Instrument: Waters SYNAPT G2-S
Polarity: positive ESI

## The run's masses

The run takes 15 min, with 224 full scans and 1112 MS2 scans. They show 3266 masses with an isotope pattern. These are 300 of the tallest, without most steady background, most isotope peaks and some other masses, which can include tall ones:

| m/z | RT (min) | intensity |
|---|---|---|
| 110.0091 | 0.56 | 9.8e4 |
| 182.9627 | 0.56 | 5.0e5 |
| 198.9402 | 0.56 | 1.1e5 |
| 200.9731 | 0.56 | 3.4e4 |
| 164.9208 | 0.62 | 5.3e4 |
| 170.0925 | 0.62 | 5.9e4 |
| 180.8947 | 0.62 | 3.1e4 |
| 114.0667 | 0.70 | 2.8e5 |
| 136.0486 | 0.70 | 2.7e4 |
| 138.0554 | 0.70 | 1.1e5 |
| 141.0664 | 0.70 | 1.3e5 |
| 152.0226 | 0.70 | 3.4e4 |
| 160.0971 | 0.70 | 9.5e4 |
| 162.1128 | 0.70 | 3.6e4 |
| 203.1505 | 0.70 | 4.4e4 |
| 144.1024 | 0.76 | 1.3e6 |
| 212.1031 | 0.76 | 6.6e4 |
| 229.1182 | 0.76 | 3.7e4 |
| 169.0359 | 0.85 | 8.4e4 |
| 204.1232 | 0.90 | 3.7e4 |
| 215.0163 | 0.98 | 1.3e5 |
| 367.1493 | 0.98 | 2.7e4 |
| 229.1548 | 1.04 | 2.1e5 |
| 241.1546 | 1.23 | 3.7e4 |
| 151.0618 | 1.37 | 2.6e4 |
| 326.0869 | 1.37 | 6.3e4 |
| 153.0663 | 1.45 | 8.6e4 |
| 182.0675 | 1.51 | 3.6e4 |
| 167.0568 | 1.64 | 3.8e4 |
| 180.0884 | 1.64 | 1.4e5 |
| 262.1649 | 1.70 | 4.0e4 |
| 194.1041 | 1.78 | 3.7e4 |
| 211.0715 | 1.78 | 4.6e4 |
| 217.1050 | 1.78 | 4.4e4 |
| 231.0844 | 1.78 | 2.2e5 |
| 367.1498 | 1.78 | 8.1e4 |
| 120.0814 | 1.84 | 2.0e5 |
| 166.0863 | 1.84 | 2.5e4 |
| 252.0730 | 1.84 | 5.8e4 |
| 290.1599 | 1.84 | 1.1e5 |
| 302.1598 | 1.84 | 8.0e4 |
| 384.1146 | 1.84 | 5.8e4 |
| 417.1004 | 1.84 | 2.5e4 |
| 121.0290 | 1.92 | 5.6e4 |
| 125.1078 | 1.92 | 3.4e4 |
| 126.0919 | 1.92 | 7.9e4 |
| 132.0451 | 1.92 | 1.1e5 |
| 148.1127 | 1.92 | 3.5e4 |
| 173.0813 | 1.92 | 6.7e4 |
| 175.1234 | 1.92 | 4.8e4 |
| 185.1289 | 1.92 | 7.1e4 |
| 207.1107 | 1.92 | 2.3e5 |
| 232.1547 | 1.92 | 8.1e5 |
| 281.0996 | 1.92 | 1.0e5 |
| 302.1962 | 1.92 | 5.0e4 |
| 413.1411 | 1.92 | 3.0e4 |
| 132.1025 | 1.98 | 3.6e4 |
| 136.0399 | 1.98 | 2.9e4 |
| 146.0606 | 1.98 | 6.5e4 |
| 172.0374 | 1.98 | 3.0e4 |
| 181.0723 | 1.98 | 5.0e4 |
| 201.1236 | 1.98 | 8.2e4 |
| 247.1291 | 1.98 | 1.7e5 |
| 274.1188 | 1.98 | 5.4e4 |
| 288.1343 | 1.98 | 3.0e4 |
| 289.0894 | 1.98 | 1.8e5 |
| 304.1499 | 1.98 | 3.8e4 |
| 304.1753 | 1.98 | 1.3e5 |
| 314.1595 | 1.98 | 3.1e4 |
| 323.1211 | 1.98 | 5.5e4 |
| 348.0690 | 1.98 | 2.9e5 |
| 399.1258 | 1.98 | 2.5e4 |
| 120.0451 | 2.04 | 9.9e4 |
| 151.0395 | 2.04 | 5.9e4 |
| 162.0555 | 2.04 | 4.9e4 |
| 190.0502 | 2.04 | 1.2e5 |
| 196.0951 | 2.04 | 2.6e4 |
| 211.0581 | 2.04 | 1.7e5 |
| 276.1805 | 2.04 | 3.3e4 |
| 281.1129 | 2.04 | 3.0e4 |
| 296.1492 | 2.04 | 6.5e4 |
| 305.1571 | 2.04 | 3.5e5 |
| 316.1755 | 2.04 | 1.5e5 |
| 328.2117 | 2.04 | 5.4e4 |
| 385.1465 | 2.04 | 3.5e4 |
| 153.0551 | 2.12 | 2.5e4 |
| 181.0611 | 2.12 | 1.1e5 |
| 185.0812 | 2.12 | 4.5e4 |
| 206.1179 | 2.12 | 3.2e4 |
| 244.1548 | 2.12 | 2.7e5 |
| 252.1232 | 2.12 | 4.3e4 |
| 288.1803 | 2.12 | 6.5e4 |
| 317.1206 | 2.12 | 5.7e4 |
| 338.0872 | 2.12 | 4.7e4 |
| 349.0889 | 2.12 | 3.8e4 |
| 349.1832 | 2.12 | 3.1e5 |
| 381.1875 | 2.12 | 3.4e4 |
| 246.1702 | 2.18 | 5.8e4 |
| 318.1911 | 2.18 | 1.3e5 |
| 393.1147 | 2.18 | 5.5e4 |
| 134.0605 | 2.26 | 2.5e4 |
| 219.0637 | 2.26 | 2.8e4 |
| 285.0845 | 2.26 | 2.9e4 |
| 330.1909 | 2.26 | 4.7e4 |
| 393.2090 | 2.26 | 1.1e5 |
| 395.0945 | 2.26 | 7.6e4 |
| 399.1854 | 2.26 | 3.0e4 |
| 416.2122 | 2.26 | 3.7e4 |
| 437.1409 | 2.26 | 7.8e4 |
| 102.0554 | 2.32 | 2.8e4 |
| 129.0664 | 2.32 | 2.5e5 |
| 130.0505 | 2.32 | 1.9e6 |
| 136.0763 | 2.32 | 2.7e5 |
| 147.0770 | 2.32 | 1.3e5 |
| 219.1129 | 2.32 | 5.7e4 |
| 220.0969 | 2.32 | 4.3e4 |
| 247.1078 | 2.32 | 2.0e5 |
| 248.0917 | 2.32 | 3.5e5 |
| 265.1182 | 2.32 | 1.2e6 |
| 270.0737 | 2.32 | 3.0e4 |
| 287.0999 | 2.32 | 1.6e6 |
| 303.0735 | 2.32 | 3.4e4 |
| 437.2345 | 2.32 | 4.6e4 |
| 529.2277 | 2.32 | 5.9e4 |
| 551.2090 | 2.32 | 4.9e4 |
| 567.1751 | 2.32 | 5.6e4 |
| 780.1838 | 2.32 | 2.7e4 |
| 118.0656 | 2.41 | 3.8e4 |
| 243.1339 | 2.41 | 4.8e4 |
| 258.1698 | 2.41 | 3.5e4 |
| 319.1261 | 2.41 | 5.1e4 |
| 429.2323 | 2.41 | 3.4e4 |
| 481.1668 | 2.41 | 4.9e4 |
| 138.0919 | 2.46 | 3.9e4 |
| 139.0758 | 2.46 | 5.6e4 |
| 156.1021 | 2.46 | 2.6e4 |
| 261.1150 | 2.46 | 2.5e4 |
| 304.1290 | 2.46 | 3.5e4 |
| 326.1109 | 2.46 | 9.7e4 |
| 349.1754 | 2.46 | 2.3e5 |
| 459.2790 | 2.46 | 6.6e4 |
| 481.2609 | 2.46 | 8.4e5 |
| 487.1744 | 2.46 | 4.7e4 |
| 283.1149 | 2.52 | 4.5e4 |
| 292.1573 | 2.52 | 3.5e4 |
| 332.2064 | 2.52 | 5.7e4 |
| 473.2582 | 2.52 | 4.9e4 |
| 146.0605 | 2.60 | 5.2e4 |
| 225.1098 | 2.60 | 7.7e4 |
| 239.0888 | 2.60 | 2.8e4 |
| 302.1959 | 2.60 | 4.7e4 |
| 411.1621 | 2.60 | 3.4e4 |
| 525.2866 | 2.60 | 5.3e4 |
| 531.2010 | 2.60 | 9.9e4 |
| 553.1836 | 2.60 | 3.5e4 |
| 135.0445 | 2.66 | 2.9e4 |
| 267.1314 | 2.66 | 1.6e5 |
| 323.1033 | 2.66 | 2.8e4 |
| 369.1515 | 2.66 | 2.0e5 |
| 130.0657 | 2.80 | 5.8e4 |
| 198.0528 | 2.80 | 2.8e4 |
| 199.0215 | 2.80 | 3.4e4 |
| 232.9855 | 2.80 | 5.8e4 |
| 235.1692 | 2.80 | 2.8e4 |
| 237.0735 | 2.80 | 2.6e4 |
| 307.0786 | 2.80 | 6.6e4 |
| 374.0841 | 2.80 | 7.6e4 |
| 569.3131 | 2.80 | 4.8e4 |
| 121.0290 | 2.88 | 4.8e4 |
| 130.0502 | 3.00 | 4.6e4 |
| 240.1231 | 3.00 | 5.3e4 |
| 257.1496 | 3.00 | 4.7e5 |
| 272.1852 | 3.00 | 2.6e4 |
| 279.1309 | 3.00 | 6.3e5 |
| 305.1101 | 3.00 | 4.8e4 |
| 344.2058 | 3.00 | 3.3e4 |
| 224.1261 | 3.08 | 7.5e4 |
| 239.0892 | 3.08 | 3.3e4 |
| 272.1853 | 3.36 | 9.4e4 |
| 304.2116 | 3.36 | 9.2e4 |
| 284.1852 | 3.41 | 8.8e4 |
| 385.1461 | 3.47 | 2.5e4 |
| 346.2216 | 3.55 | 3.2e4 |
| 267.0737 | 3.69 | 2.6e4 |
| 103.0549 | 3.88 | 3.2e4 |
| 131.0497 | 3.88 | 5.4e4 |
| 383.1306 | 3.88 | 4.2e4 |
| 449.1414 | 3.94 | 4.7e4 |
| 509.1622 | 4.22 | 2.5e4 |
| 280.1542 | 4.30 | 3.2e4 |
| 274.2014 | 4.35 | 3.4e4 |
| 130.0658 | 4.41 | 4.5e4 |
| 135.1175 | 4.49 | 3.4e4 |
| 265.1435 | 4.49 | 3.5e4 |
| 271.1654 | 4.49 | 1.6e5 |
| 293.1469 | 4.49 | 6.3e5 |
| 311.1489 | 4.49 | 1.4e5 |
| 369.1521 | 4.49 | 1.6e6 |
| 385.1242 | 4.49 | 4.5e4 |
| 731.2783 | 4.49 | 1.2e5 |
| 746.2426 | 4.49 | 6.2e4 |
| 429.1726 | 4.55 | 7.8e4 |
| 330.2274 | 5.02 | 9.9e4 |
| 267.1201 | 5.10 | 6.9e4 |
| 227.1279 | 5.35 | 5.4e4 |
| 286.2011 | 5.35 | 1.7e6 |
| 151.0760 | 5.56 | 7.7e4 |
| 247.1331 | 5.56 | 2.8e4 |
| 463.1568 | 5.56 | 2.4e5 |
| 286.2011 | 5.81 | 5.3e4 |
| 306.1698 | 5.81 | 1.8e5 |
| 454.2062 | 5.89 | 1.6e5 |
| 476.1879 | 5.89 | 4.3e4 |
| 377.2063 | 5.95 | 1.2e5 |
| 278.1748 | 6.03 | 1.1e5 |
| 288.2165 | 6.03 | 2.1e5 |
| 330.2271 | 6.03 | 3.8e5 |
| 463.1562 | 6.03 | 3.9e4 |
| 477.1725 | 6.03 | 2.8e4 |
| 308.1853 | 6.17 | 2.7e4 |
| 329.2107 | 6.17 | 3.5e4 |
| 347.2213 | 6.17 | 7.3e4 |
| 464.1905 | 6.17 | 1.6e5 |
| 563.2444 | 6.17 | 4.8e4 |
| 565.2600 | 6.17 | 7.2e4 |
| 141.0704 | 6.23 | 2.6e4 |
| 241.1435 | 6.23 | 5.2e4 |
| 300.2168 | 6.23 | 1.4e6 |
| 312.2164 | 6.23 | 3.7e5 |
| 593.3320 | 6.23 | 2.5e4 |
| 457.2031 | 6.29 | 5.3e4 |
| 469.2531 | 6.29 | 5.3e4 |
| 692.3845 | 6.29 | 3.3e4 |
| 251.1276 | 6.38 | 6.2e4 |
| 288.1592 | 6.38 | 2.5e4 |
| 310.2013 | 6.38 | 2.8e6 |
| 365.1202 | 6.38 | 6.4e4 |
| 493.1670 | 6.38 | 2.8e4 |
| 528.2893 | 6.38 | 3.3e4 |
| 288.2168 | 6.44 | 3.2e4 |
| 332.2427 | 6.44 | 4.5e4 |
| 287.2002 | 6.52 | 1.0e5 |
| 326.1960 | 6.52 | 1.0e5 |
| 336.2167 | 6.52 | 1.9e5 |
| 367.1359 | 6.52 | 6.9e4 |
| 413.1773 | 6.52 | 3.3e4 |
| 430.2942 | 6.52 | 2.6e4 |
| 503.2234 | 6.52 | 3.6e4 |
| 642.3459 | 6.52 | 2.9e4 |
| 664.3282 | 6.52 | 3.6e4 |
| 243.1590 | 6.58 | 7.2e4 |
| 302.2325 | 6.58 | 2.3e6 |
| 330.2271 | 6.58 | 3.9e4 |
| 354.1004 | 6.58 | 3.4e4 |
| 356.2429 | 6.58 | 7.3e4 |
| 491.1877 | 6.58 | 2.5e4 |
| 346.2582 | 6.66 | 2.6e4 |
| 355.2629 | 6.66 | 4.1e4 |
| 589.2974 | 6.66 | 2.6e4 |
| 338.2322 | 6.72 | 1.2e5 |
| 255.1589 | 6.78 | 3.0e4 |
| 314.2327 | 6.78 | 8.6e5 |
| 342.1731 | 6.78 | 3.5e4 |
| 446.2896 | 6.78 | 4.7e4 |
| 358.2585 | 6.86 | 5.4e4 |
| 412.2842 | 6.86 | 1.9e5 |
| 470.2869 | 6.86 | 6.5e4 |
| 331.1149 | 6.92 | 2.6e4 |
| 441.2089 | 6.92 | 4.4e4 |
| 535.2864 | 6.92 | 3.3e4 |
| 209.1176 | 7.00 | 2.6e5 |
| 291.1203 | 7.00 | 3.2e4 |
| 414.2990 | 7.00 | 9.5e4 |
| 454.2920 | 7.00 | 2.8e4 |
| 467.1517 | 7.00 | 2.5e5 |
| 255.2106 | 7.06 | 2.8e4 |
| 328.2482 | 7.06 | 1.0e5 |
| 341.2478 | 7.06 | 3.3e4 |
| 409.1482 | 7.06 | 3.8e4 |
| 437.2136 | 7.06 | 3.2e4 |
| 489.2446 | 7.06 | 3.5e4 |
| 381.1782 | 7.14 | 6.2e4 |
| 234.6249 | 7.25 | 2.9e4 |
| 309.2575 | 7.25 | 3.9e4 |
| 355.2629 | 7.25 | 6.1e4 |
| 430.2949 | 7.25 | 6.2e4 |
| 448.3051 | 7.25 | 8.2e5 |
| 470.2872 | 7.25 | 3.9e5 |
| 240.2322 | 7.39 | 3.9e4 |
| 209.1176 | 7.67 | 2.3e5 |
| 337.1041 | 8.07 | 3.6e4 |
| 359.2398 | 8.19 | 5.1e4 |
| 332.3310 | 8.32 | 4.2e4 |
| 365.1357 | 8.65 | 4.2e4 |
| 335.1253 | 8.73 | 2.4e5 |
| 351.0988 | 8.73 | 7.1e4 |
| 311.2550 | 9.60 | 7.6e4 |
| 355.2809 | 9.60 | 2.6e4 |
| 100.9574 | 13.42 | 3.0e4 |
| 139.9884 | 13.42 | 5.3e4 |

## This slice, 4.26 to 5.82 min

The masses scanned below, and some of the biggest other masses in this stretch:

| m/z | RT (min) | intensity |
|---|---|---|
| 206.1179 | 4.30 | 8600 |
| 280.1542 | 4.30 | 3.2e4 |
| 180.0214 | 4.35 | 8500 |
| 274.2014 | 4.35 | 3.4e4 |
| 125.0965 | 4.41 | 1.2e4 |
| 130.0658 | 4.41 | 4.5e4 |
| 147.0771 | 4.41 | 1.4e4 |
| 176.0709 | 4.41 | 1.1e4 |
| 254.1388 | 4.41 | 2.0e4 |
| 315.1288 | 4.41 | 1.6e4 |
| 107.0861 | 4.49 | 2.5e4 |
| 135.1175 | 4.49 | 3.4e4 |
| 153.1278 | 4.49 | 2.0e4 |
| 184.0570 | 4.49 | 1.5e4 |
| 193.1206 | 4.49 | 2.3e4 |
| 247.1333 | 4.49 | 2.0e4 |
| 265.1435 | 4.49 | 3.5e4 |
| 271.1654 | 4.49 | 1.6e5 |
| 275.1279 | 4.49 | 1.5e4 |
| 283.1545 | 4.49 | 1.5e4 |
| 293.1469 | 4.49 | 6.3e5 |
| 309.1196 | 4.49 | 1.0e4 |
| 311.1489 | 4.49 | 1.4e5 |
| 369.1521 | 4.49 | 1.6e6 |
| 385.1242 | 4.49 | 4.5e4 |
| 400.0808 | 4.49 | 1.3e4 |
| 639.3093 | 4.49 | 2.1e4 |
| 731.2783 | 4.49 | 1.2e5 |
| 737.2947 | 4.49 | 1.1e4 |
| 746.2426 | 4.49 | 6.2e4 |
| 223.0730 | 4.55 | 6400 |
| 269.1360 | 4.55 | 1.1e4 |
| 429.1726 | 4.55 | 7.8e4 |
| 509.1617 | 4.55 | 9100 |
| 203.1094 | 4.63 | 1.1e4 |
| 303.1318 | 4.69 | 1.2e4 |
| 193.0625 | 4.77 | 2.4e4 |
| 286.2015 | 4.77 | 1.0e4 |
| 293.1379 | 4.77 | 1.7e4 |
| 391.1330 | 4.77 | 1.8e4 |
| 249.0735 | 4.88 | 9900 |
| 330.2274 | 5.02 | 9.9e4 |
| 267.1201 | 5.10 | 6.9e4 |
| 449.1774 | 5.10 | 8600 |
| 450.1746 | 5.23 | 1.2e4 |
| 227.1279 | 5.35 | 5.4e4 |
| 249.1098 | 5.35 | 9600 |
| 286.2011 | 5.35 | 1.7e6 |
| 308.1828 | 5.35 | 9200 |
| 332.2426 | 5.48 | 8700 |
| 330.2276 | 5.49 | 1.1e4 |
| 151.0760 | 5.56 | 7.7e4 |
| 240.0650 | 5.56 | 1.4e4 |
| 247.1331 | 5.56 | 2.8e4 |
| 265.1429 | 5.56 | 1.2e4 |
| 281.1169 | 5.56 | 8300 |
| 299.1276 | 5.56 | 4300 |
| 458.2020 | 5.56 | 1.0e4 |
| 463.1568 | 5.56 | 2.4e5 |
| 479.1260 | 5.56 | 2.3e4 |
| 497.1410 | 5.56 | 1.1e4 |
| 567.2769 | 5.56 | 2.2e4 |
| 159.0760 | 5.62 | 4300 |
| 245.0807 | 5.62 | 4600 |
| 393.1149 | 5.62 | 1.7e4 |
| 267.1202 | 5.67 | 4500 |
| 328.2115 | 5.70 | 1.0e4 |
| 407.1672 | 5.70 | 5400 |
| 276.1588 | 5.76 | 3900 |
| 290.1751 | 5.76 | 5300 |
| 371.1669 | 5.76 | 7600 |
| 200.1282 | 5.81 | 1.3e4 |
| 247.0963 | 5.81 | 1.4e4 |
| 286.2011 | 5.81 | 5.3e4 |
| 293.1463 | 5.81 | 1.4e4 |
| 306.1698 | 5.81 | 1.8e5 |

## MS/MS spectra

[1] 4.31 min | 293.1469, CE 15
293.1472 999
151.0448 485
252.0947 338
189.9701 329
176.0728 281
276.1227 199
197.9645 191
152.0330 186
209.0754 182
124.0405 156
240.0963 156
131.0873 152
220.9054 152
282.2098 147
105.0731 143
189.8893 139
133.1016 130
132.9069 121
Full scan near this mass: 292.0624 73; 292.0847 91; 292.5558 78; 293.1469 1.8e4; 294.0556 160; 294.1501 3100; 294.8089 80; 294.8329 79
Ion formula C13H22N2NaO4+; adduct and structure open. This ion alone may not settle the call. Some main peaks are unassigned, so the spectrum may be mixed.

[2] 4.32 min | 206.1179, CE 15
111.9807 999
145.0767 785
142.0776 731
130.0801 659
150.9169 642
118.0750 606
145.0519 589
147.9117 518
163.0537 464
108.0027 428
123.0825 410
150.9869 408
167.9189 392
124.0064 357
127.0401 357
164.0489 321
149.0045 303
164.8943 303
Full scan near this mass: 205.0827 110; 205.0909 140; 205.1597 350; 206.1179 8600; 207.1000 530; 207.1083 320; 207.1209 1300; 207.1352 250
Tentative composition C12H16NO2+. A better scan would help confirm this. Some main peaks are unassigned, so the spectrum may be mixed.

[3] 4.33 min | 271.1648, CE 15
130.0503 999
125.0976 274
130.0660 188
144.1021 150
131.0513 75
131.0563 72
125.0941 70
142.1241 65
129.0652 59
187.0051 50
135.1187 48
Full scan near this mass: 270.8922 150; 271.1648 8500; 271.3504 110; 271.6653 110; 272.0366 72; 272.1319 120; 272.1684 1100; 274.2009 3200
Appears at about the same time as scan 1, and together they fit one molecule, C13H22N2O4, as [M+Na]+ there and [M+H]+ here. That would make the ion C13H23N2O4+.
Annotated peaks:
- 144.1021 C7H14NO2+
- 142.1241 C8H16NO+
- 130.0660 C9H8N+
- 130.0503 C5H8NO3+
- 129.0652 C5H9N2O2+

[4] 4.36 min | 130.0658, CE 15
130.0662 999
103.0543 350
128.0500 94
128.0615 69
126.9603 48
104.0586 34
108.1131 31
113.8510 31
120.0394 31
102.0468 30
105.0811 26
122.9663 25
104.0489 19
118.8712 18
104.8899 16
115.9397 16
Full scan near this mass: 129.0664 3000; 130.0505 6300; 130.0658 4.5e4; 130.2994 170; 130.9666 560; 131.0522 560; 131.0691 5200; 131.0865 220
Ion formula C9H8N+; adduct and structure open. A better scan would help confirm this.
Annotated peaks:
- 130.0662 precursor
- 104.0489 C7H6N+
- 103.0543 C8H7+

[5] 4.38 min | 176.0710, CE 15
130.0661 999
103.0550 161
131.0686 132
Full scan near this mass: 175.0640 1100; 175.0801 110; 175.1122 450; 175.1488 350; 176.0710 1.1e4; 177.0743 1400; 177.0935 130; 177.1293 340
[M+H]+ of C10H9NO2; best candidate, uncertain: Indole-3-acetic acid, O=C(O)Cc1c[nH]c2ccccc12. Likely class: Indoles and derivatives.
Annotated peaks:
- 130.0661 C9H8N+
- 103.0550 C8H7+
Candidates for C10H9NO2 [M+H]+, with the chance of each:
- Indole-3-acetic acid, O=C(O)Cc1c[nH]c2ccccc12 (56%)
- other (44%)

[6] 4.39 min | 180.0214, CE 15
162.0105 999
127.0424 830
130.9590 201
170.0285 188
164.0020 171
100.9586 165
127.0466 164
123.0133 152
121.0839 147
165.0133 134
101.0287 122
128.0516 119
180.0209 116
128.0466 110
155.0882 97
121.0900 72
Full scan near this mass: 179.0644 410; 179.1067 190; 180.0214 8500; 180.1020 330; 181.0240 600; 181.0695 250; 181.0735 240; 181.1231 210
Tentative composition C9H7ClNO+.
Annotated peaks:
- 180.0209 precursor
- 162.0105 C9H5ClN+
Candidates for C9H6ClNO [M+H]+, with the chance of each:
- 5-chloro-8-hydroxyquinoline, Oc1ccc(Cl)c2cccnc12 (43%)
- other (57%)

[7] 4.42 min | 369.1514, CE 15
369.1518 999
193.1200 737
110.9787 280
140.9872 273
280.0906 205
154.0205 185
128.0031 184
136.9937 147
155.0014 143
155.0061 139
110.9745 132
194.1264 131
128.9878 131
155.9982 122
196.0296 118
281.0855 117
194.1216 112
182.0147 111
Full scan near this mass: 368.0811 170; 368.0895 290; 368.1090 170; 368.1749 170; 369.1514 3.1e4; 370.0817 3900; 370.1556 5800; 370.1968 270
Tentative composition C16H26NaO8+. A better scan would help confirm this.

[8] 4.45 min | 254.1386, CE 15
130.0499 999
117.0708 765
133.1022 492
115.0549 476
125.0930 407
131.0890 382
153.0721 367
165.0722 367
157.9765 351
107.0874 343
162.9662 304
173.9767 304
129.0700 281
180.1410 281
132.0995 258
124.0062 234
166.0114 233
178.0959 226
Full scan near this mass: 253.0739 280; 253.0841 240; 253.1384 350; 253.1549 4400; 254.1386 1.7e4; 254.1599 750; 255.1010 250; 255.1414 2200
Tentative composition C13H20NO4+. Some main peaks are unassigned, so the spectrum may be mixed.

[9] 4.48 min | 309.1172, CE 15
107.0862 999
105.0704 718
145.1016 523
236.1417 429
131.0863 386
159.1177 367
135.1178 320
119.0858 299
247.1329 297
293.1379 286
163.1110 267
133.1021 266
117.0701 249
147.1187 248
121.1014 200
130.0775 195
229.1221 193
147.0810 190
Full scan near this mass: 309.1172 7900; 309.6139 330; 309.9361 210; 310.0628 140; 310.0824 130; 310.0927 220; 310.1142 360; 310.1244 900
Comes out with scan 1, and together they fit one molecule, C13H22N2O4, as [M+Na]+ there and [M+K]+ here. From this scan alone: Low-mass fragments fit 159.1177 C12H15+, 145.1016 C11H13+, 135.1178 C10H15+, 133.1021 C10H13+, 131.0863 C10H11+, 121.1014 C9H13+, 119.0858 C9H11+, 117.0701 C9H9+, 107.0862 C8H11+, 105.0704 C8H9+. No confident formula. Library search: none.

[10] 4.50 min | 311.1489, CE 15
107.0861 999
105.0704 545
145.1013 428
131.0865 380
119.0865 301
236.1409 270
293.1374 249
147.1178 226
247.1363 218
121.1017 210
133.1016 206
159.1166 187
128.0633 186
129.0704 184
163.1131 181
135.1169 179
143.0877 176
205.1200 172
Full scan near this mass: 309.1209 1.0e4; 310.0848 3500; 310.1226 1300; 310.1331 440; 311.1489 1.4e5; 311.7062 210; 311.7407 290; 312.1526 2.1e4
Ion C16H23O6+, likely [M+H]+ of C16H22O6; structure open.
Annotated peaks:
- 293.1374 C16H21O5+
- 163.1131 C11H15O+
- 159.1166 C12H15+
- 147.1178 C11H15+
- 145.1013 C11H13+
- 135.1169 C10H15+
- 133.1016 C10H13+
- 131.0865 C10H11+
- 129.0704 C10H9+
- 121.1017 C9H13+
- 119.0865 C9H11+
- 107.0861 C8H11+
- 105.0704 C8H9+

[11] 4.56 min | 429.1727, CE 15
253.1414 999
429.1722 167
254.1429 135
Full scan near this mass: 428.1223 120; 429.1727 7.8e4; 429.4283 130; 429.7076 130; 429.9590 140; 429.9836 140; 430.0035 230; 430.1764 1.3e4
Ion C18H30NaO10+, likely [M+Na]+ of C18H30O10; structure open. A better scan would help confirm this.
Annotated peaks:
- 429.1722 precursor
- 253.1414 C12H22NaO4+

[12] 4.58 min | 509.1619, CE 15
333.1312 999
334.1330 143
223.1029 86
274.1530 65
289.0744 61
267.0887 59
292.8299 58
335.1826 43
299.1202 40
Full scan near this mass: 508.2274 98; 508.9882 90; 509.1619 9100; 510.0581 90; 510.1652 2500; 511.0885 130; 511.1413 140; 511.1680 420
Tentative composition C22H30NaO12+. A better scan would help confirm this.
Annotated peaks:
- 333.1312 C16H22NaO6+
- 289.0744 C8H17O11+
- 267.0887 C13H15O6+

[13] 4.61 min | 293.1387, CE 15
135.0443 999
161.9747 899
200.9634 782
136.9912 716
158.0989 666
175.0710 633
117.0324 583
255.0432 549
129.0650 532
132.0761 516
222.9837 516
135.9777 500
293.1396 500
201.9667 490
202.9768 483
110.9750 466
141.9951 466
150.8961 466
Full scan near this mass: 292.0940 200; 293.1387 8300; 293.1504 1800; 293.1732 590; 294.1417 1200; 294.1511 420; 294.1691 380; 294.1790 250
Tentative composition C16H21O5+. This ion alone may not settle the call. Some main peaks are unassigned, so the spectrum may be mixed.

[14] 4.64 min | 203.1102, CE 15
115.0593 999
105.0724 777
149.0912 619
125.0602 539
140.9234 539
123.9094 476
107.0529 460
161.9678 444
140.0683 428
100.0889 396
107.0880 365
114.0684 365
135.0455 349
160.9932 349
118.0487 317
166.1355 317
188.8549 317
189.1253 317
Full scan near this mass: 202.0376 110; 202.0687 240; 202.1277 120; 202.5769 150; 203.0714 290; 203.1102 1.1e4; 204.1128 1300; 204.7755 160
Low-mass fragments fit 149.0912 C5H13N2O3+. No confident formula. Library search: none.

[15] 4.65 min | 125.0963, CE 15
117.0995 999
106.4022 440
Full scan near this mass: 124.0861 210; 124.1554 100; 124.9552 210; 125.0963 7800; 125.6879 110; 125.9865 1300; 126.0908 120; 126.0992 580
Tentative composition C8H13O+. This ion alone may not settle the call. Some main peaks are unassigned, so the spectrum may be mixed.

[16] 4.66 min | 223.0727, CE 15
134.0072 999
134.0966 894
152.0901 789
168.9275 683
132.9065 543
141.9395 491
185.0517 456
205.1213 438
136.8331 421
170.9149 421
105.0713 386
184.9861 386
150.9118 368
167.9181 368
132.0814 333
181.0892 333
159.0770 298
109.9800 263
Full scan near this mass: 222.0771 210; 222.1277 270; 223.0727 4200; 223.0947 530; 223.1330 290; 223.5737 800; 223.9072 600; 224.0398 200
No confident formula. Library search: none.

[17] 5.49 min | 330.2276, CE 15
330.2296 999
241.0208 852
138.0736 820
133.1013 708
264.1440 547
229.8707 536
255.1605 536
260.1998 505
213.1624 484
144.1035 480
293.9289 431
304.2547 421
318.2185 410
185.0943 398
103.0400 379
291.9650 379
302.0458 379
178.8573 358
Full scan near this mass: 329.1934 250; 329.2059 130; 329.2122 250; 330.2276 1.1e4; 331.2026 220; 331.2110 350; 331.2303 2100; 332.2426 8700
Tentative composition C17H32NO5+. A better scan would help confirm this. Some main peaks are unassigned, so the spectrum may be mixed.

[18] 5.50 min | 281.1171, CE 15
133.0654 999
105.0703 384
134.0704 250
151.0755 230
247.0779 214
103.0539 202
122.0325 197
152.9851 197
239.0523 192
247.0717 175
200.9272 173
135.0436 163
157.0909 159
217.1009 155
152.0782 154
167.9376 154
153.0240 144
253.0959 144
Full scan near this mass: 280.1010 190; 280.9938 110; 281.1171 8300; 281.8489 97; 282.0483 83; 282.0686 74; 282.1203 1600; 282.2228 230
Tentative composition C18H17O3+. Some main peaks are unassigned, so the spectrum may be mixed.

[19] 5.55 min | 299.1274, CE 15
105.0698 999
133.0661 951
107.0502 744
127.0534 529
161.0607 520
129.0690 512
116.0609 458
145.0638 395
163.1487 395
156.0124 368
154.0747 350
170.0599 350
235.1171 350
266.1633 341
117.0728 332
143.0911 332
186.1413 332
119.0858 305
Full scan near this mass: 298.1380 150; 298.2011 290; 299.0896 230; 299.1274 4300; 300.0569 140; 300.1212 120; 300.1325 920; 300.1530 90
Tentative composition C18H19O4+. Some main peaks are unassigned, so the spectrum may be mixed.

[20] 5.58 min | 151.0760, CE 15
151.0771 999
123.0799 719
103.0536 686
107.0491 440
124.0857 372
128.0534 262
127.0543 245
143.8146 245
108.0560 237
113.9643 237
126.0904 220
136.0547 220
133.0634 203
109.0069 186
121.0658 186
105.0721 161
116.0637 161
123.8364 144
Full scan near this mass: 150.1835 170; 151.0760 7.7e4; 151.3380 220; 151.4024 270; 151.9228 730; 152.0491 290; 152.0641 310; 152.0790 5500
Neutral losses: CH2O to 121.0658. Low-mass fragments fit 121.0658 C8H9O+. No confident formula. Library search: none.

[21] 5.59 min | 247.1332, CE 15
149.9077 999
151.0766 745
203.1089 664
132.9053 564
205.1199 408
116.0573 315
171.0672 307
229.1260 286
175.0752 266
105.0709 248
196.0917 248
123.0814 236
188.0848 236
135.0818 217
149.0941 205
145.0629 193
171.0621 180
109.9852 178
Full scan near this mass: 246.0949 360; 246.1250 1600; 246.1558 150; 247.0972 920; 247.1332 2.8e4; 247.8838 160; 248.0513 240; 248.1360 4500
Tentative composition C15H19O3+. Some main peaks are unassigned, so the spectrum may be mixed.

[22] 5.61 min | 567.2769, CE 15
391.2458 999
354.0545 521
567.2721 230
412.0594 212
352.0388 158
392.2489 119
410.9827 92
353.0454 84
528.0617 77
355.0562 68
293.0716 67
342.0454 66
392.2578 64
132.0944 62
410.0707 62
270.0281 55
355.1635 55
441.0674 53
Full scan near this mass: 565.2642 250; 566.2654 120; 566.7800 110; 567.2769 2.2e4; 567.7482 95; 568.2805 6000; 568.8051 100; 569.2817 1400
Ion C27H44NaO11+, likely [M+Na]+ of C27H44O11; structure open. A better scan would help confirm this.
Annotated peaks:
- 567.2721 precursor
- 391.2458 C21H36NaO5+
- 353.0454 C13H14NaO10+

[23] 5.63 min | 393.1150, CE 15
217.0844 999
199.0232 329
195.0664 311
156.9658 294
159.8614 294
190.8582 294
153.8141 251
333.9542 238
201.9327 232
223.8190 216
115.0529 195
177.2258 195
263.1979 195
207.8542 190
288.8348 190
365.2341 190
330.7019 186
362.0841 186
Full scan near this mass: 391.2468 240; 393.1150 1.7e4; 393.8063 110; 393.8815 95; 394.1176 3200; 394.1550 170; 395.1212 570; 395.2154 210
Tentative composition C17H22NaO9+. Some main peaks are unassigned, so the spectrum may be mixed.

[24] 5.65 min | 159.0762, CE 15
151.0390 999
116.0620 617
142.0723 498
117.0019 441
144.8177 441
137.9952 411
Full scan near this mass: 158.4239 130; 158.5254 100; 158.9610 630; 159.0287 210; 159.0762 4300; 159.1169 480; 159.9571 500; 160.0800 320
Tentative composition C6H11N2O3+. A better scan would help confirm this. Some main peaks are unassigned, so the spectrum may be mixed.

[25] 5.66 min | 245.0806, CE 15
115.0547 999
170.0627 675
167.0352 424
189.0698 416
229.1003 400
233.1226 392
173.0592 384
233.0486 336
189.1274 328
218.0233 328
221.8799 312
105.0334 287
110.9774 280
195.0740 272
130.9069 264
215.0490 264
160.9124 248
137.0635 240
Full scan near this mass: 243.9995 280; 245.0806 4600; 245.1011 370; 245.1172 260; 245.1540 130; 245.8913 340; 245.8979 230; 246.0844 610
Tentative composition C14H13O4+. Some main peaks are unassigned, so the spectrum may be mixed.

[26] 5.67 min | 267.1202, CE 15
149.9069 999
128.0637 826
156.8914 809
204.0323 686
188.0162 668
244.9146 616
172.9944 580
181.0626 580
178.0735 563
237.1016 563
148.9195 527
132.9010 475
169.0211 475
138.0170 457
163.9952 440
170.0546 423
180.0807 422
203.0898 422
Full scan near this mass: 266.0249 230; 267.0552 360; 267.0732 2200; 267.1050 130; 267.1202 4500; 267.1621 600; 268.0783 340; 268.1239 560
Tentative composition C14H19O5+. A better scan would help confirm this. Some main peaks are unassigned, so the spectrum may be mixed. The spectrum may be mixed.

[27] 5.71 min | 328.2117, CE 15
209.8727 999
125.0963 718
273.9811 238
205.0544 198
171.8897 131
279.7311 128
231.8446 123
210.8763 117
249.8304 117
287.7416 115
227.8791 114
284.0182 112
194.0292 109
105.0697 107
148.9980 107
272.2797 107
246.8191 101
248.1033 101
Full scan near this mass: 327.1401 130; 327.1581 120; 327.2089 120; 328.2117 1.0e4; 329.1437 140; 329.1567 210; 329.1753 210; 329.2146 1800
Tentative composition C17H30NO5+. This ion alone may not settle the call. Some main peaks are unassigned, so the spectrum may be mixed.

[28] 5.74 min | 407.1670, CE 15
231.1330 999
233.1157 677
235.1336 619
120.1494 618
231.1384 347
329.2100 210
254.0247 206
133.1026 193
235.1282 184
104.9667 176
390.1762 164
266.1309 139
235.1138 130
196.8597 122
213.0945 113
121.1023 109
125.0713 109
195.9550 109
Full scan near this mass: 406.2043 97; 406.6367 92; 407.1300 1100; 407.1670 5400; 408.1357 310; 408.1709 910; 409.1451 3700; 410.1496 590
Tentative composition C19H28NaO8+. This ion alone may not settle the call. Some main peaks are unassigned, so the spectrum may be mixed.

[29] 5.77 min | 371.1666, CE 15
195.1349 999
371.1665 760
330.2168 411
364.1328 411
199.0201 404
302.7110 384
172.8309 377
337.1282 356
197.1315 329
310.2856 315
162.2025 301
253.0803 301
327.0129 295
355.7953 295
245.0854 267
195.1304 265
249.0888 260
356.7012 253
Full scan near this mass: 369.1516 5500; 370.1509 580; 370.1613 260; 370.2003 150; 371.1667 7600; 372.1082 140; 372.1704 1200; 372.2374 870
Ion formula C16H28NaO8+; adduct and structure open. A better scan would help confirm this. Some main peaks are unassigned, so the spectrum may be mixed.

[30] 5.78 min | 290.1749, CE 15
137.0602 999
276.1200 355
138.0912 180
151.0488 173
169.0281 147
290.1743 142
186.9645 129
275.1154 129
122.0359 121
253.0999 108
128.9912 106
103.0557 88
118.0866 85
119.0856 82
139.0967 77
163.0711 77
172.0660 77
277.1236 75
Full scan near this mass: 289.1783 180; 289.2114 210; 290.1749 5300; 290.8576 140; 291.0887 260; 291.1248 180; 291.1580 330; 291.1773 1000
Tentative composition C17H24NO3+.
Annotated peaks:
- 290.1743 precursor
- 138.0912 C8H12NO+
- 137.0602 C8H9O2+
- 119.0856 C9H11+
- 118.0866 C5H12NO2+
- 103.0557 C8H7+

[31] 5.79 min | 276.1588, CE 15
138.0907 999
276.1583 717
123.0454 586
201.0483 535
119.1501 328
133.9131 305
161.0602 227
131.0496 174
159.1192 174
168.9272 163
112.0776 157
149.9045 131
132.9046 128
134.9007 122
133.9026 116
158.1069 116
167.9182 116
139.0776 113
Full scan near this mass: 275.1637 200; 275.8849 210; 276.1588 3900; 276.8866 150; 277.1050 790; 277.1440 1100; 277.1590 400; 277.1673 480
Tentative composition C16H22NO3+. Some main peaks are unassigned, so the spectrum may be mixed.

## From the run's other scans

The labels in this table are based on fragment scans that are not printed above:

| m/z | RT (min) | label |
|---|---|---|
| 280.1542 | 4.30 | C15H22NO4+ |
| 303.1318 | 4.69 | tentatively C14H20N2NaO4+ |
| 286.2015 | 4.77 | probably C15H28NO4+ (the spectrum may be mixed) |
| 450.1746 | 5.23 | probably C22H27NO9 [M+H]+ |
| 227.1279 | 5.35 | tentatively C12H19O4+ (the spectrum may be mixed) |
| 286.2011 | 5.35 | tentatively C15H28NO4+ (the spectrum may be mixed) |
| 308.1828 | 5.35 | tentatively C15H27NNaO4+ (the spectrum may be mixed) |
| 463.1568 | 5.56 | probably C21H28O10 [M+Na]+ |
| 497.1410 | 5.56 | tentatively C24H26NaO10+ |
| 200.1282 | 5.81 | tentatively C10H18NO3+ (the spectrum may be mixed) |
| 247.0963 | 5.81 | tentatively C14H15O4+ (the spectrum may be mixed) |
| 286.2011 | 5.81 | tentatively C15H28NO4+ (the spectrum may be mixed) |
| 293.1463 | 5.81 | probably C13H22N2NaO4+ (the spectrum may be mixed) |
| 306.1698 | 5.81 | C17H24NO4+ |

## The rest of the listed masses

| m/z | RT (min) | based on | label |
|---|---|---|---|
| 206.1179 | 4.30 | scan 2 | tentatively C12H16NO2+ (the spectrum may be mixed) |
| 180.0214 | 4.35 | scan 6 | tentatively C9H7ClNO+ |
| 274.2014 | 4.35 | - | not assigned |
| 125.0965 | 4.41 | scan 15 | tentatively C8H13O+ (the spectrum may be mixed) |
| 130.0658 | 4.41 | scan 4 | probably C9H8N+ |
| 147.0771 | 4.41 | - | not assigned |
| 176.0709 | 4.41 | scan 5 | tentatively Indole-3-acetic acid, C10H9NO2 [M+H]+ |
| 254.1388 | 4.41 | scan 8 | tentatively C13H20NO4+ (the spectrum may be mixed) |
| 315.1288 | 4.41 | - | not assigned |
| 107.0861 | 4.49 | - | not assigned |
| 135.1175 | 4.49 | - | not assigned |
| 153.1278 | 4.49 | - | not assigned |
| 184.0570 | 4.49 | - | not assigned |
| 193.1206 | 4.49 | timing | probably an in-source fragment of the molecule that gives 369.1521 (tentatively C16H26NaO8+) |
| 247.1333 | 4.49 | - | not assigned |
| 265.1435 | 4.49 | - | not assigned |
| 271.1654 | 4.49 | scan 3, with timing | probably [M+H]+ of the molecule that gives 293.1469 (C13H22N2O4) |
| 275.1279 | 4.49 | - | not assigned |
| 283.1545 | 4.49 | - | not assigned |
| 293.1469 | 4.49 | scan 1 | probably C13H22N2NaO4+ (the spectrum may be mixed), which with 271.1654 and 309.1196 fits [M+Na]+ of C13H22N2O4 |
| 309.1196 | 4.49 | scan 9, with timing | probably [M+K]+ of the molecule that gives 293.1469 (C13H22N2O4) |
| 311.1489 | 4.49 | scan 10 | probably C16H22O6 [M+H]+ |
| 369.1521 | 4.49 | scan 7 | tentatively C16H26NaO8+ |
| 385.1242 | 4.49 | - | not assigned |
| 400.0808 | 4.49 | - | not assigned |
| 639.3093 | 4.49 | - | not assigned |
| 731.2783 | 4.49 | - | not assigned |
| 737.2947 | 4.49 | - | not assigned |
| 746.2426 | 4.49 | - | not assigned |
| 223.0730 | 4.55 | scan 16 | not assigned |
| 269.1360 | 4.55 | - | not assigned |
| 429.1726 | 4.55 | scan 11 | probably C18H30O10 [M+Na]+ |
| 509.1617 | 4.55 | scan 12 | tentatively C22H30NaO12+ |
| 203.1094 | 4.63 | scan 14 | not assigned |
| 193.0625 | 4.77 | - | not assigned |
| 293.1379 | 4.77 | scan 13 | tentatively C16H21O5+ (the spectrum may be mixed) |
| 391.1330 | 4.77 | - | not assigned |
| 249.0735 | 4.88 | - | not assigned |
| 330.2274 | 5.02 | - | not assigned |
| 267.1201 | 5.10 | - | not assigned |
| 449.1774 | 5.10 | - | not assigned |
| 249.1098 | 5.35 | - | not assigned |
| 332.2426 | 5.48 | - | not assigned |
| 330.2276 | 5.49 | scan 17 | tentatively C17H32NO5+ (the spectrum may be mixed) |
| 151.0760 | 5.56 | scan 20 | not assigned |
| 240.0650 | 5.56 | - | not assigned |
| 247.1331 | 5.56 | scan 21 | tentatively C15H19O3+ (the spectrum may be mixed) |
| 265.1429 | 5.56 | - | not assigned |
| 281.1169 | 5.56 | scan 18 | tentatively C18H17O3+ (the spectrum may be mixed) |
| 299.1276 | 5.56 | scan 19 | tentatively C18H19O4+ (the spectrum may be mixed) |
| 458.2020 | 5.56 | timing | probably [M+NH4]+ of the molecule that gives 463.1568 (C21H28O10) |
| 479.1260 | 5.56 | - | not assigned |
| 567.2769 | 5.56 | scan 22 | probably C27H44O11 [M+Na]+ |
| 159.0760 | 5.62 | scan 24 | tentatively C6H11N2O3+ (the spectrum may be mixed) |
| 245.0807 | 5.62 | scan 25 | tentatively C14H13O4+ (the spectrum may be mixed) |
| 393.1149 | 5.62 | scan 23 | tentatively C17H22NaO9+ (the spectrum may be mixed) |
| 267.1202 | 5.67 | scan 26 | tentatively C14H19O5+ (the spectrum may be mixed) |
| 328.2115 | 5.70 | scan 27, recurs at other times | tentatively C17H30NO5+ (the spectrum may be mixed) (perhaps background, or a peak's tail) |
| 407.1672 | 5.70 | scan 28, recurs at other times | tentatively C19H28NaO8+ (the spectrum may be mixed) (perhaps background, or a peak's tail) |
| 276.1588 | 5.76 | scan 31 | tentatively C16H22NO3+ (the spectrum may be mixed) |
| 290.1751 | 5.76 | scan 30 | tentatively C17H24NO3+ |
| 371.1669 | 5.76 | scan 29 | probably C16H28NaO8+ (the spectrum may be mixed) |

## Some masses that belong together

- At 4.49 min, 3 masses probably come from one molecule, C13H22N2O4: 293.1469 [M+Na]+, 271.1654 [M+H]+ and 309.1196 [M+K]+.
- At 5.56 min, 2 masses probably come from one molecule, C21H28O10: 463.1568 [M+Na]+ and 458.2020 [M+NH4]+.